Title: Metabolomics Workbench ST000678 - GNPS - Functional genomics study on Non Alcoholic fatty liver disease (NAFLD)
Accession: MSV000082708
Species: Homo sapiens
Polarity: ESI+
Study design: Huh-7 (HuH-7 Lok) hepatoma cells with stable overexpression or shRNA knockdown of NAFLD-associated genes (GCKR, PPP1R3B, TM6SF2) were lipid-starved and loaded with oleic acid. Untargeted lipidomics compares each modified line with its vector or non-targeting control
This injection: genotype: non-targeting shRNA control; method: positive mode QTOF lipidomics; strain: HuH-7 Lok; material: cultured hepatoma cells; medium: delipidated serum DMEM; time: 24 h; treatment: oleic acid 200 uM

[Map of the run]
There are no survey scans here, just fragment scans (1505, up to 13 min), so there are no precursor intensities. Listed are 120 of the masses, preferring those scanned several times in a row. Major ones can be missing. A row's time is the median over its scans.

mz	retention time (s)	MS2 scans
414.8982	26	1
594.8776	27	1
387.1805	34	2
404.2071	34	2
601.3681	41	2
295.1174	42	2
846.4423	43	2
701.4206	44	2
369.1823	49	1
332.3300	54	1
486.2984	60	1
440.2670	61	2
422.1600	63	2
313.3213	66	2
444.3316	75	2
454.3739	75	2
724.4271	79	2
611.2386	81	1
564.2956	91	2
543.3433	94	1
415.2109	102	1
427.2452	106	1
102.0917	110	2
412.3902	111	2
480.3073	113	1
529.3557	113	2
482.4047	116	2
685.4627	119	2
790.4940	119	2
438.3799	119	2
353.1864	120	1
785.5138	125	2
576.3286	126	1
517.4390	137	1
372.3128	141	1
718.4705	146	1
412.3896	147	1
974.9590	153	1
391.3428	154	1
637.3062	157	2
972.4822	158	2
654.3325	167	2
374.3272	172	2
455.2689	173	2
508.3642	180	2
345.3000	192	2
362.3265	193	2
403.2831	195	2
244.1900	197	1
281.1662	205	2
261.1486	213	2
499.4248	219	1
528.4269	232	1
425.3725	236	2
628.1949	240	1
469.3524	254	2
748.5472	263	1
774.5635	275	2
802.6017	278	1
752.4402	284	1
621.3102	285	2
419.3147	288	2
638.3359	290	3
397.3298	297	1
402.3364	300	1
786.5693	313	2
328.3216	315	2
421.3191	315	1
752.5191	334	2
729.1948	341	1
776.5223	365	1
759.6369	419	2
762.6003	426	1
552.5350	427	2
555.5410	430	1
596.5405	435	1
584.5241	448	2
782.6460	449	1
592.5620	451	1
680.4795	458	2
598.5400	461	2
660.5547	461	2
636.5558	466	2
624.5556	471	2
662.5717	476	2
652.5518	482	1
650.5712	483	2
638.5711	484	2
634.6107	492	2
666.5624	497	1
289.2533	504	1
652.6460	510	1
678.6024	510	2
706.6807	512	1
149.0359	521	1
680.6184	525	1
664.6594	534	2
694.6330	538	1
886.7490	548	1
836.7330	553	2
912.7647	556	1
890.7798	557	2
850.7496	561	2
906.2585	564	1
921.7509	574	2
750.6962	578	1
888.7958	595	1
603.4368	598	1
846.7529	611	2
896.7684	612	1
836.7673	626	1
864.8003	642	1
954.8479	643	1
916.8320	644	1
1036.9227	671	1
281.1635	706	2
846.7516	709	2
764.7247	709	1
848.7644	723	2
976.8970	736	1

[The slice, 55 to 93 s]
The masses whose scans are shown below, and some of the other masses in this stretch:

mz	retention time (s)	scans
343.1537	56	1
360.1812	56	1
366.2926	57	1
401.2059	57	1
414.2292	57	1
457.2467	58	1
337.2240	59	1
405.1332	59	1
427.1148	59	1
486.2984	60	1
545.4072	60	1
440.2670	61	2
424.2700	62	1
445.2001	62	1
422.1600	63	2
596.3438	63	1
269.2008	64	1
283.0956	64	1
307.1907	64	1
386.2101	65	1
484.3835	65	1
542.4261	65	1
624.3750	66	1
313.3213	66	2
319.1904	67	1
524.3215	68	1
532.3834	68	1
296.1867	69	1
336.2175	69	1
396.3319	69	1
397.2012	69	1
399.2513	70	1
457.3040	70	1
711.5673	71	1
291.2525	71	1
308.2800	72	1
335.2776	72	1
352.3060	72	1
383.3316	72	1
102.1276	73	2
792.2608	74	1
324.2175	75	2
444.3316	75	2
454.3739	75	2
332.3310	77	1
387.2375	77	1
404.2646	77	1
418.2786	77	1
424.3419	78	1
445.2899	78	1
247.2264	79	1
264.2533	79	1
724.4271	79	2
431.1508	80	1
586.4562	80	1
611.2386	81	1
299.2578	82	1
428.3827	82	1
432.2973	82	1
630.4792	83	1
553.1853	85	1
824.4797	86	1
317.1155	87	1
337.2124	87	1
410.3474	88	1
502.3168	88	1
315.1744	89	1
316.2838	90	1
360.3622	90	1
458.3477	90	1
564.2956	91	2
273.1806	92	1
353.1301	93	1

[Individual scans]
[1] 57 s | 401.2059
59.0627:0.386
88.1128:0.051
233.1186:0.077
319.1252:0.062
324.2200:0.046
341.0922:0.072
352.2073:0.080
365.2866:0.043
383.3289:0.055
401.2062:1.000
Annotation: Best ion formula, uncertain: C22H29N2O5+. The call may need more than this one scan.

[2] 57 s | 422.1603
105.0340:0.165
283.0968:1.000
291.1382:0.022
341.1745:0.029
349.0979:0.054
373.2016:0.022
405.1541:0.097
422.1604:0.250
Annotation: Tentatively Glyceryl tribenzoate, O=C(OCC(COC(=O)c1ccccc1)OC(=O)c1ccccc1)c1ccccc1 (C24H20O6, [M+NH4]+).
Ranked candidates for C24H20O6 [M+NH4]+:
- Glyceryl tribenzoate, O=C(OCC(COC(=O)c1ccccc1)OC(=O)c1ccccc1)c1ccccc1 (0.61)
- CC1=C(C)C(=O)C(COC(=O)c2ccccc2)=C(COC(=O)c2ccccc2)C1=O (0.05)
- not listed (0.34)
Assigned peaks:
- 105.0340 C7H5O+
- 283.0968 C17H15O4+
- 422.1604 precursor

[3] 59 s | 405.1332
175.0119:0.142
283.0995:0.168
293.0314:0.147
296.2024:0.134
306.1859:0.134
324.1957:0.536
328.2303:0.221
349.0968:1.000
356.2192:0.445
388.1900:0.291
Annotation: Best ion formula, uncertain: C24H21O6+. This ion alone may not settle the call. Some main peaks are unassigned, so the spectrum may be mixed.

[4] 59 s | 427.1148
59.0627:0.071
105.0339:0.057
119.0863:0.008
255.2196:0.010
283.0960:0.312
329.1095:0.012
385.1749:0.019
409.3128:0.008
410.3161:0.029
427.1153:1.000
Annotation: Appears at about the same time as scan 2, and the two masses fit one molecule, C24H20O6, as [M+NH4]+ there and [M+Na]+ here. Tentatively Glyceryl tribenzoate, O=C(OCC(COC(=O)c1ccccc1)OC(=O)c1ccccc1)c1ccccc1 (C24H20O6, [M+Na]+).
Ranked candidates for C24H20O6 [M+Na]+:
- Glyceryl tribenzoate, O=C(OCC(COC(=O)c1ccccc1)OC(=O)c1ccccc1)c1ccccc1 (0.55)
- not listed (0.45)
Assigned peaks:
- 105.0339 C7H5O+
- 427.1153 precursor

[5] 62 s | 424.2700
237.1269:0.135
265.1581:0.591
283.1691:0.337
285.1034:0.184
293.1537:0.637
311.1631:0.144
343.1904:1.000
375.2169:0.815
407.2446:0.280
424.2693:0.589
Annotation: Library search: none. No formula scored well. Mass differences fit NH3 to 407.2446.

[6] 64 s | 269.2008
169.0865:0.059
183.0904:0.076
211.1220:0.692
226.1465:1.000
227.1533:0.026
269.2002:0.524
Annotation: Likely formula C18H24N2 ([M+H]+, ion C18H25N2+).
Ranked candidates for C18H24N2 [M+H]+:
- 4-N-phenyl-1-N,4-N-di(propan-2-yl)benzene-1,4-diamine, CC(C)Nc1ccc(N(c2ccccc2)C(C)C)cc1 (0.22)
- N-propan-2-yl-4-[4-(propan-2-ylamino)phenyl]aniline, CC(C)Nc1ccc(-c2ccc(NC(C)C)cc2)cc1 (0.03)
- not listed (0.75)
Assigned peaks:
- 211.1220 C14H15N2+ loss of C4H10
- 226.1465 C15H18N2+•
- 269.2002 precursor

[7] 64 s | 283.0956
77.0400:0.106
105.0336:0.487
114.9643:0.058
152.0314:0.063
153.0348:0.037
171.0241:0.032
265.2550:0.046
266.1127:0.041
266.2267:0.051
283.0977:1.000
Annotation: Likely formula C17H14O4 ([M+H]+, ion C17H15O4+).
Ranked candidates for C17H14O4 [M+H]+:
- Oxindanac, O=C(c1ccccc1)c1cc2c(cc1O)C(C(=O)O)CC2 (0.07)
- (1,3-dioxo-1,3-diphenylpropan-2-yl) acetate, CC(=O)OC(C(=O)c1ccccc1)C(=O)c1ccccc1 (0.04)
- [2-methoxy-4-[(Z)-3-oxoprop-1-enyl]phenyl] benzoate, COc1cc(C=CC=O)ccc1OC(=O)c1ccccc1 (0.04)
- not listed (0.85)
Assigned peaks:
- 105.0336 C7H5O+
- 283.0977 precursor

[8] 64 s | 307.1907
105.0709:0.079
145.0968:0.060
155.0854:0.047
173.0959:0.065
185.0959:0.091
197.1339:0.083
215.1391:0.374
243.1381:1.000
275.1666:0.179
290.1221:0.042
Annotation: Likely formula C18H26O4 ([M+H]+, ion C18H27O4+).
Ranked candidates for C18H26O4 [M+H]+:
- methyl 5-[4-(5-methoxy-5-oxopentyl)phenyl]pentanoate, COC(=O)CCCCc1ccc(CCCCC(=O)OC)cc1 (0.14)
- COC(=O)C(C)C1C(CCc2ccccc2)OC(OC)C1C (0.06)
- not listed (0.80)
Assigned peaks:
- 105.0709 C8H9+
- 155.0854 C12H11+
- 173.0959 C12H13O+
- 197.1339 C15H17+
- 243.1381 C16H19O2+

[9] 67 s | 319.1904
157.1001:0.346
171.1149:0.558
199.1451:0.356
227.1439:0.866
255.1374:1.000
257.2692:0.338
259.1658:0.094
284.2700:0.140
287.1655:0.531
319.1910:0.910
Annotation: Likely formula C19H26O4 ([M+H]+, ion C19H27O4+).
Ranked candidates for C19H26O4 [M+H]+:
- CCc1ccc(C2CCC(C(=O)OC)C(C(=O)OC)C2)cc1C (0.21)
- CCCCC1(C)c2ccccc2CC(C(=O)OC)C1C(=O)OC (0.06)
- not listed (0.73)
Assigned peaks:
- 227.1439 C16H19O+ loss of C3H8O3
- 255.1374 C17H19O2+
- 287.1655 C18H23O3+ loss of CH4O
- 319.1910 precursor

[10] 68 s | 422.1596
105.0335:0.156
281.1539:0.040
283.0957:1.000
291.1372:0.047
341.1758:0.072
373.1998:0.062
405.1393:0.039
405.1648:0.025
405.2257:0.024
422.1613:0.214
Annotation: Tentatively Glyceryl tribenzoate, O=C(OCC(COC(=O)c1ccccc1)OC(=O)c1ccccc1)c1ccccc1 (C24H20O6, [M+NH4]+).
Ranked candidates for C24H20O6 [M+NH4]+:
- Glyceryl tribenzoate, O=C(OCC(COC(=O)c1ccccc1)OC(=O)c1ccccc1)c1ccccc1 (0.60)
- CC1=C(C)C(=O)C(COC(=O)c2ccccc2)=C(COC(=O)c2ccccc2)C1=O (0.05)
- not listed (0.35)
Assigned peaks:
- 105.0335 C7H5O+
- 283.0957 C17H15O4+
- 291.1372 C20H19O2+
- 422.1613 precursor

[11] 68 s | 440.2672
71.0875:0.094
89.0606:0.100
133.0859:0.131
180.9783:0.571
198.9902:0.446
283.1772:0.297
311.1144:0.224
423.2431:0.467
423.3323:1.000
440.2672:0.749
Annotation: The ion is C20H42NO7S+.
Assigned peaks:
- 89.0606 C4H9O2+
- 133.0859 C6H13O3+
- 198.9902 C4H7O7S+
- 283.1772 C12H27O7+
- 311.1144 C12H23O7S+
- 423.2431 C20H39O7S+ loss of NH3
- 440.2672 precursor

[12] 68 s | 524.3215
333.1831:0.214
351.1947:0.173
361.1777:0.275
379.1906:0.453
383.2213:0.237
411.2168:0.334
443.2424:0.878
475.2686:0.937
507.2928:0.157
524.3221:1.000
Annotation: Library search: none. No formula scored well.

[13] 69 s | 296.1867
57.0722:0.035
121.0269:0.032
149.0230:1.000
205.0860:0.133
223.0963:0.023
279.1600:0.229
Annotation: [M+NH4]+ of C16H22O4; probably Dibutyl phthalate, CCCCOC(=O)c1ccccc1C(=O)OCCCC or a near isomer. Class: Benzene and substituted derivatives.
Ranked candidates for C16H22O4 [M+NH4]+:
- Dibutyl phthalate, CCCCOC(=O)c1ccccc1C(=O)OCCCC (0.45)
- Diisobutyl phthalate, CC(C)COC(=O)c1ccccc1C(=O)OCC(C)C (0.03)
- not listed (0.52)
Assigned peaks:
- 149.0230 C8H5O3+
- 279.1600 C16H23O4+ loss of NH3

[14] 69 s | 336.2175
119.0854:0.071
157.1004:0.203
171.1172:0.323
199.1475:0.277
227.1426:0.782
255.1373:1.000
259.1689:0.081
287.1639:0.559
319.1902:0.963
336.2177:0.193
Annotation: Comes out with scan 9, and together they fit one molecule, C19H26O4, as [M+H]+ there and [M+NH4]+ here. That would make the ion C19H30NO4+.
Assigned peaks:
- 119.0854 C9H11+
- 157.1004 C12H13+
- 171.1172 C13H15+
- 199.1475 C15H19+
- 227.1426 C16H19O+
- 255.1373 C17H19O2+
- 259.1689 C17H23O2+ loss of C2H7NO2
- 287.1639 C18H23O3+
- 319.1902 C19H27O4+ loss of NH3
- 336.2177 precursor

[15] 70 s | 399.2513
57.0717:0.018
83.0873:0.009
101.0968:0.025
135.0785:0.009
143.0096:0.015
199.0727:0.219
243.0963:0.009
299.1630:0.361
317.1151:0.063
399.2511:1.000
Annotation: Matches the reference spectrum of Tri(butoxyethyl)phosphate. Formula C18H39O7P, ion [M+H]+, structure CCCCOCCOP(=O)(OCCOCCCC)OCCOCCCC. Alternative with the same formula: CCCCOC(C)OP(=O)(OC(C)OCCCC)OC(C)OCCCC.
Assigned peaks:
- 101.0968 C6H13O+
- 143.0096 C2H8O5P+
- 199.0727 C6H16O5P+
- 299.1630 C12H28O6P+
- 399.2511 precursor

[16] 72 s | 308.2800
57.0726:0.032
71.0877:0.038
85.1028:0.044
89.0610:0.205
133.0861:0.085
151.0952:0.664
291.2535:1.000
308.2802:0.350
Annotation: Best ion formula, uncertain: C16H38NO4+. This ion alone may not settle the call.
Assigned peaks:
- 291.2535 C16H35O4+ loss of NH3
- 308.2802 precursor

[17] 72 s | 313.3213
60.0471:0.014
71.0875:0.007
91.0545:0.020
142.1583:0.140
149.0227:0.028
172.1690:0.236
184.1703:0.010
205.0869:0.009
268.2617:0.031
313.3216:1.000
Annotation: Likely formula C19H40N2O ([M+H]+, ion C19H41N2O+).
Assigned peaks:
- 91.0545 C7H7+
- 142.1583 C9H20N+
- 172.1690 C10H22NO+
- 184.1703 C11H22NO+
- 268.2617 C17H34NO+ loss of C2H7N
- 313.3216 precursor

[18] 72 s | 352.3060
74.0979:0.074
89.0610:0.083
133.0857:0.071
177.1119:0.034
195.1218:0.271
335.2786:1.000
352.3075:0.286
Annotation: Likely formula C18H38O5 ([M+NH4]+, ion C18H42NO5+). Class: Organooxygen compounds.
Ranked candidates for C18H38O5 [M+NH4]+:
- 2-[2-[2-(2-decoxyethoxy)ethoxy]ethoxy]ethanol, CCCCCCCCCCOCCOCCOCCOCCO (0.49)
- 2-[2-[2-[2-(8-methylnonoxy)ethoxy]ethoxy]ethoxy]ethanol, CC(C)CCCCCCCOCCOCCOCCOCCO (0.04)
- not listed (0.47)
Assigned peaks:
- 195.1218 C8H19O5+
- 335.2786 C18H39O5+ loss of NH3
- 352.3075 precursor

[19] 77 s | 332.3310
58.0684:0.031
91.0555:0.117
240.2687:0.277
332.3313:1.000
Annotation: [M]+ of C23H42N: Benzyl-dimethyl-tetradecylammonium, CCCCCCCCCCCCCC[N+](C)(C)Cc1ccccc1, or an isomer much like it. Class: Benzene and substituted derivatives.
Assigned peaks:
- 240.2687 C16H34N+ loss of C7H8
- 332.3313 precursor

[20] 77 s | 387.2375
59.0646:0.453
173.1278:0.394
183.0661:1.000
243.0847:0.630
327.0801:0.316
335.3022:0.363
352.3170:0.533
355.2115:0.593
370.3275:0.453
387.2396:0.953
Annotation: Best ion formula, uncertain: C20H35O7+.

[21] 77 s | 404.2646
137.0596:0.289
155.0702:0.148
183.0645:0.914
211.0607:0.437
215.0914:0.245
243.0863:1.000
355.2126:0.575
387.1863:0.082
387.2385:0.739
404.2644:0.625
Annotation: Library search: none. No formula scored well. Mass differences fit NH3 to 387.2385.

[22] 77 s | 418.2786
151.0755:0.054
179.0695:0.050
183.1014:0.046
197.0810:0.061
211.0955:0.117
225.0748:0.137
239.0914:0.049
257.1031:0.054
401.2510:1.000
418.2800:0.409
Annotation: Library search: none. No formula scored well. Mass differences fit NH3 to 401.2510.

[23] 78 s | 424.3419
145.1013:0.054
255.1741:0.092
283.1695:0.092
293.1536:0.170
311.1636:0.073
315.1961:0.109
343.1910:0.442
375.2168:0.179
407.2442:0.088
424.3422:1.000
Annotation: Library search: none. No formula scored well. Fragments with one fitting formula: 145.1013 C11H13+.

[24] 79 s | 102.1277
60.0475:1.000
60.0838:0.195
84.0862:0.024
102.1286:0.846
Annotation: Best ion formula, uncertain: C6H16N+.

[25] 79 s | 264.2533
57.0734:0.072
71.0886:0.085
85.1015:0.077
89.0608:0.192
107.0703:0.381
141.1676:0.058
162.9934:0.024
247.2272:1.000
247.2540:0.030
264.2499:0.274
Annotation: Likely formula C14H30O3 ([M+NH4]+, ion C14H34NO3+).
Ranked candidates for C14H30O3 [M+NH4]+:
- 2-(2-decoxyethoxy)ethanol, CCCCCCCCCCOCCOCCO (0.42)
- 2-[2-(8-methylnonoxy)ethoxy]ethanol, CC(C)CCCCCCCOCCOCCO (0.05)
- 2-[2-(3-methylnonoxy)ethoxy]ethanol, CCCCCCC(C)CCOCCOCCO (0.04)
- 2-[2-(7-methylnonoxy)ethoxy]ethanol, CCC(C)CCCCCCOCCOCCO (0.03)
- not listed (0.46)
Assigned peaks:
- 85.1015 C6H13+
- 107.0703 C4H11O3+
- 247.2272 C14H31O3+ loss of NH3

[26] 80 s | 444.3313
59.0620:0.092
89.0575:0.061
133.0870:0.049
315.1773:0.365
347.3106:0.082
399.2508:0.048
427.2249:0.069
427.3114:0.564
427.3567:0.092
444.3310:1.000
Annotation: The ion is C24H46NO6+. This scan alone may not settle the call.

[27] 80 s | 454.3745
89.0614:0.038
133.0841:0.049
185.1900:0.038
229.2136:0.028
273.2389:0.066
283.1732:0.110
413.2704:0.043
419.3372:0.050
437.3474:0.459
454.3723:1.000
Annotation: Likely formula C23H48O7 ([M+NH4]+, ion C23H52NO7+).
Ranked candidates for C23H48O7 [M+NH4]+:
- CCCCCCCCCCCOCCOCCOCCOCCOCCOCCO (0.38)
- CCCCCCCCCCOCCOCCOCCOCCOCCOCCOC (0.19)
- not listed (0.43)
Assigned peaks:
- 185.1900 C12H25O+
- 283.1732 C12H27O7+
- 419.3372 C23H47O6+ loss of H2O + NH3
- 437.3474 C23H49O7+ loss of NH3
- 454.3723 precursor

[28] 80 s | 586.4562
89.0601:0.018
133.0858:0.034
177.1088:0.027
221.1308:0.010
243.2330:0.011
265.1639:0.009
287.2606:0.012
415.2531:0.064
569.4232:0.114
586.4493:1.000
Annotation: Likely formula C29H60O10 ([M+NH4]+, ion C29H64NO10+). Class: Organooxygen compounds.
Ranked candidates for C29H60O10 [M+NH4]+:
- CCCCCCCCCCCOCCOCCOCCOCCOCCOCCOCCOCCOCCO (0.24)
- CCCCCCCCCC(C)OCCOCCOCCOCCOCCOCCOCCOCCOCCO (in silico) (0.05)
- not listed (0.71)
Assigned peaks:
- 89.0601 C4H9O2+
- 133.0858 C6H13O3+
- 243.2330 C15H31O2+
- 265.1639 C12H25O6+
- 287.2606 C20H33N+•
- 415.2531 C18H39O10+
- 569.4232 C29H61O10+ loss of NH3
- 586.4493 precursor

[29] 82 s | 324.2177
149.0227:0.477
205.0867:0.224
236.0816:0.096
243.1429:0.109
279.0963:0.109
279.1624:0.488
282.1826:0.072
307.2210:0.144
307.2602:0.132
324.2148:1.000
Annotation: The ion is C18H30NO4+. This scan alone may not settle the call.

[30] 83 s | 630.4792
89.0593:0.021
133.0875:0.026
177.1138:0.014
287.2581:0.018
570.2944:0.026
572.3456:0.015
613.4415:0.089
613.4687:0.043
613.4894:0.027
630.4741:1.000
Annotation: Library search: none. No formula scored well. Fragments with one fitting formula: 89.0593 C4H9O2+.

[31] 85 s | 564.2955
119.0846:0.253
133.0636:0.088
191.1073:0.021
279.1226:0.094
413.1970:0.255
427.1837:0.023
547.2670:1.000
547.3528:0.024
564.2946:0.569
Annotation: Best ion formula, uncertain: C33H42NO7+.
Assigned peaks:
- 119.0846 C9H11+
- 279.1226 C15H19O5+
- 413.1970 C24H29O6+
- 547.2670 C33H39O7+ loss of NH3
- 564.2946 precursor

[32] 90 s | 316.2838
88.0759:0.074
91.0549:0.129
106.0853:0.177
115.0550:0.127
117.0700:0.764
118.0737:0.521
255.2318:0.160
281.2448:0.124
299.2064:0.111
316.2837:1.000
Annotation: The ion is C18H38NO3+.
Assigned peaks:
- 88.0759 C4H10NO+
- 91.0549 C7H7+
- 106.0853 C4H12NO2+
- 117.0700 C9H9+
- 255.2318 C16H31O2+ loss of C2H7NO
- 316.2837 precursor

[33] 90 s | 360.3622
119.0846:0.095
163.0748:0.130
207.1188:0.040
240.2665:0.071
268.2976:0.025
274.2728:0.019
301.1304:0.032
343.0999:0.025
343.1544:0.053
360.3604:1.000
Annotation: Best ion formula, uncertain: C25H46N+. The call may need more than this one scan.

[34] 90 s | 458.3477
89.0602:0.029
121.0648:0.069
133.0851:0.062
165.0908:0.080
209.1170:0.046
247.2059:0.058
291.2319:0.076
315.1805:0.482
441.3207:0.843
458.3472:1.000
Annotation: Likely formula C25H44O6 ([M+NH4]+, ion C25H48NO6+). Class: Benzene and substituted derivatives.
Ranked candidates for C25H44O6 [M+NH4]+:
- CCCCCCC(C)(C)c1ccc(OCCOCCOCCOCCOCCO)cc1 (0.50)
- CCCCCCCCCc1ccc(OCCOCCOCCOCCOCCO)cc1 (0.06)
- CCC(C)CCC(CC)c1ccc(OCCOCCOCCOCCOCCO)cc1 (0.04)
- CCCCCC(C)(CC)c1ccc(OCCOCCOCCOCCOCCO)cc1 (0.04)
- not listed (0.36)
Assigned peaks:
- 121.0648 C8H9O+
- 165.0908 C10H13O2+
- 209.1170 C12H17O3+
- 247.2059 C17H27O+
- 315.1805 C16H27O6+
- 441.3207 C25H45O6+ loss of NH3
- 458.3472 precursor

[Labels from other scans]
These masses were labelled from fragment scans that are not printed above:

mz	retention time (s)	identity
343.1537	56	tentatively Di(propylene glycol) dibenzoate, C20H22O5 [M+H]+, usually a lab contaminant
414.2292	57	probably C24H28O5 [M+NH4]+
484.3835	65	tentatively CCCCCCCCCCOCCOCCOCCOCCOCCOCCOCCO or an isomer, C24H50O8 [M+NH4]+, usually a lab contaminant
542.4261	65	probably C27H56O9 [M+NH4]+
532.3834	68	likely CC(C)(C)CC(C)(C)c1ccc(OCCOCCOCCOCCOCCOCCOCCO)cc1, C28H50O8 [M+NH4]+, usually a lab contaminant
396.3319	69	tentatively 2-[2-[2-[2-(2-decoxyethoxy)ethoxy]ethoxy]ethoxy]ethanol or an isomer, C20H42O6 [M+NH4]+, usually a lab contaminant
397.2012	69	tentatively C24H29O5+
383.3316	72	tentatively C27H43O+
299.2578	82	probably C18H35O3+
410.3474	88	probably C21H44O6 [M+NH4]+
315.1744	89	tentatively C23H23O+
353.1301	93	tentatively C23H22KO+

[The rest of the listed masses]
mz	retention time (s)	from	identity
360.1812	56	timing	probably [M+NH4]+ of the molecule that gives 343.1537 (tentatively Di(propylene glycol) dibenzoate), usually a lab contaminant
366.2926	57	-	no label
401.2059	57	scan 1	tentatively C22H29N2O5+
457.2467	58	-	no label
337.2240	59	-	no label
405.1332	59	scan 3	tentatively C24H21O6+ (the spectrum may be mixed)
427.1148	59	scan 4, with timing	probably [M+Na]+ of the molecule that gives 422.1600 (tentatively Glyceryl tribenzoate)
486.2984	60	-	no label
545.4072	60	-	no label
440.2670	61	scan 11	C20H42NO7S+
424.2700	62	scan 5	no label
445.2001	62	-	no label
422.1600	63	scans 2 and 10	tentatively Glyceryl tribenzoate, C24H20O6 [M+NH4]+
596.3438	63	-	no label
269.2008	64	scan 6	probably C18H24N2 [M+H]+
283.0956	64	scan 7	probably C17H14O4 [M+H]+
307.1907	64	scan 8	probably C18H26O4 [M+H]+
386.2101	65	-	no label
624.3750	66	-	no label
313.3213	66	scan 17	probably C19H40N2O [M+H]+
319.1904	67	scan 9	probably C19H26O4 [M+H]+
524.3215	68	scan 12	no label
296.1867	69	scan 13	likely Dibutyl phthalate or an isomer, C16H22O4 [M+NH4]+, usually a lab contaminant
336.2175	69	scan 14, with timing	probably [M+NH4]+ of the molecule that gives 319.1904 (C19H26O4)
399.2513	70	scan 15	putatively Tri(butoxyethyl)phosphate or an isomer, C18H39O7P [M+H]+, usually a lab contaminant
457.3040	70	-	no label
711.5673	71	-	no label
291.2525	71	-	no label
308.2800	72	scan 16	tentatively C16H38NO4+
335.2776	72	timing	probably [M+H]+ of the molecule that gives 352.3060 (C18H38O5)
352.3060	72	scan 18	probably C18H38O5 [M+NH4]+
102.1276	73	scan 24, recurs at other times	tentatively C6H16N+ (perhaps background, or a peak's tail)
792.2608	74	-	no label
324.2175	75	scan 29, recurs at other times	probably C18H30NO4+ (perhaps background, or a peak's tail)
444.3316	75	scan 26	probably C24H46NO6+
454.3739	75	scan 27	probably C23H48O7 [M+NH4]+
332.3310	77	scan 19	Benzyl-dimethyl-tetradecylammonium or an isomer, C23H42N [M]+, usually a lab contaminant
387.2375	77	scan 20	tentatively C20H35O7+
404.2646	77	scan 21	no label
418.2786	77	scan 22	no label
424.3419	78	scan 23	no label
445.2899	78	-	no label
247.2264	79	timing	probably [M+H]+ of the molecule that gives 264.2533 (C14H30O3)
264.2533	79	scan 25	probably C14H30O3 [M+NH4]+
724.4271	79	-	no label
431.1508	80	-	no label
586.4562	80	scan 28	probably C29H60O10 [M+NH4]+
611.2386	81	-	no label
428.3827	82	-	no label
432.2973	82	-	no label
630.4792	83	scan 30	no label
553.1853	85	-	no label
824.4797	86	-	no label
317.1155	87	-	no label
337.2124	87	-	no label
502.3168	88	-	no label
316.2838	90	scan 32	C18H38NO3+
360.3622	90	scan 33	tentatively C25H46N+
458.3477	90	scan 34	probably C25H44O6 [M+NH4]+
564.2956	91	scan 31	tentatively C33H42NO7+
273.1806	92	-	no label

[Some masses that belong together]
- At 56 s, 2 masses probably come from one molecule, tentatively Di(propylene glycol) dibenzoate (C20H22O5), usually a lab contaminant: 343.1537 [M+H]+ and 360.1812 [M+NH4]+.
- At 63 s, 2 masses probably come from one molecule, tentatively Glyceryl tribenzoate (C24H20O6): 422.1600 [M+NH4]+ and 427.1148 [M+Na]+.
- At 67 s, 2 masses probably come from one molecule, C19H26O4: 319.1904 [M+H]+ and 336.2175 [M+NH4]+.
- At 72 s, 2 masses probably come from one molecule, C18H38O5: 352.3060 [M+NH4]+ and 335.2776 [M+H]+.
- At 79 s, 2 masses probably come from one molecule, C14H30O3: 264.2533 [M+NH4]+ and 247.2264 [M+H]+.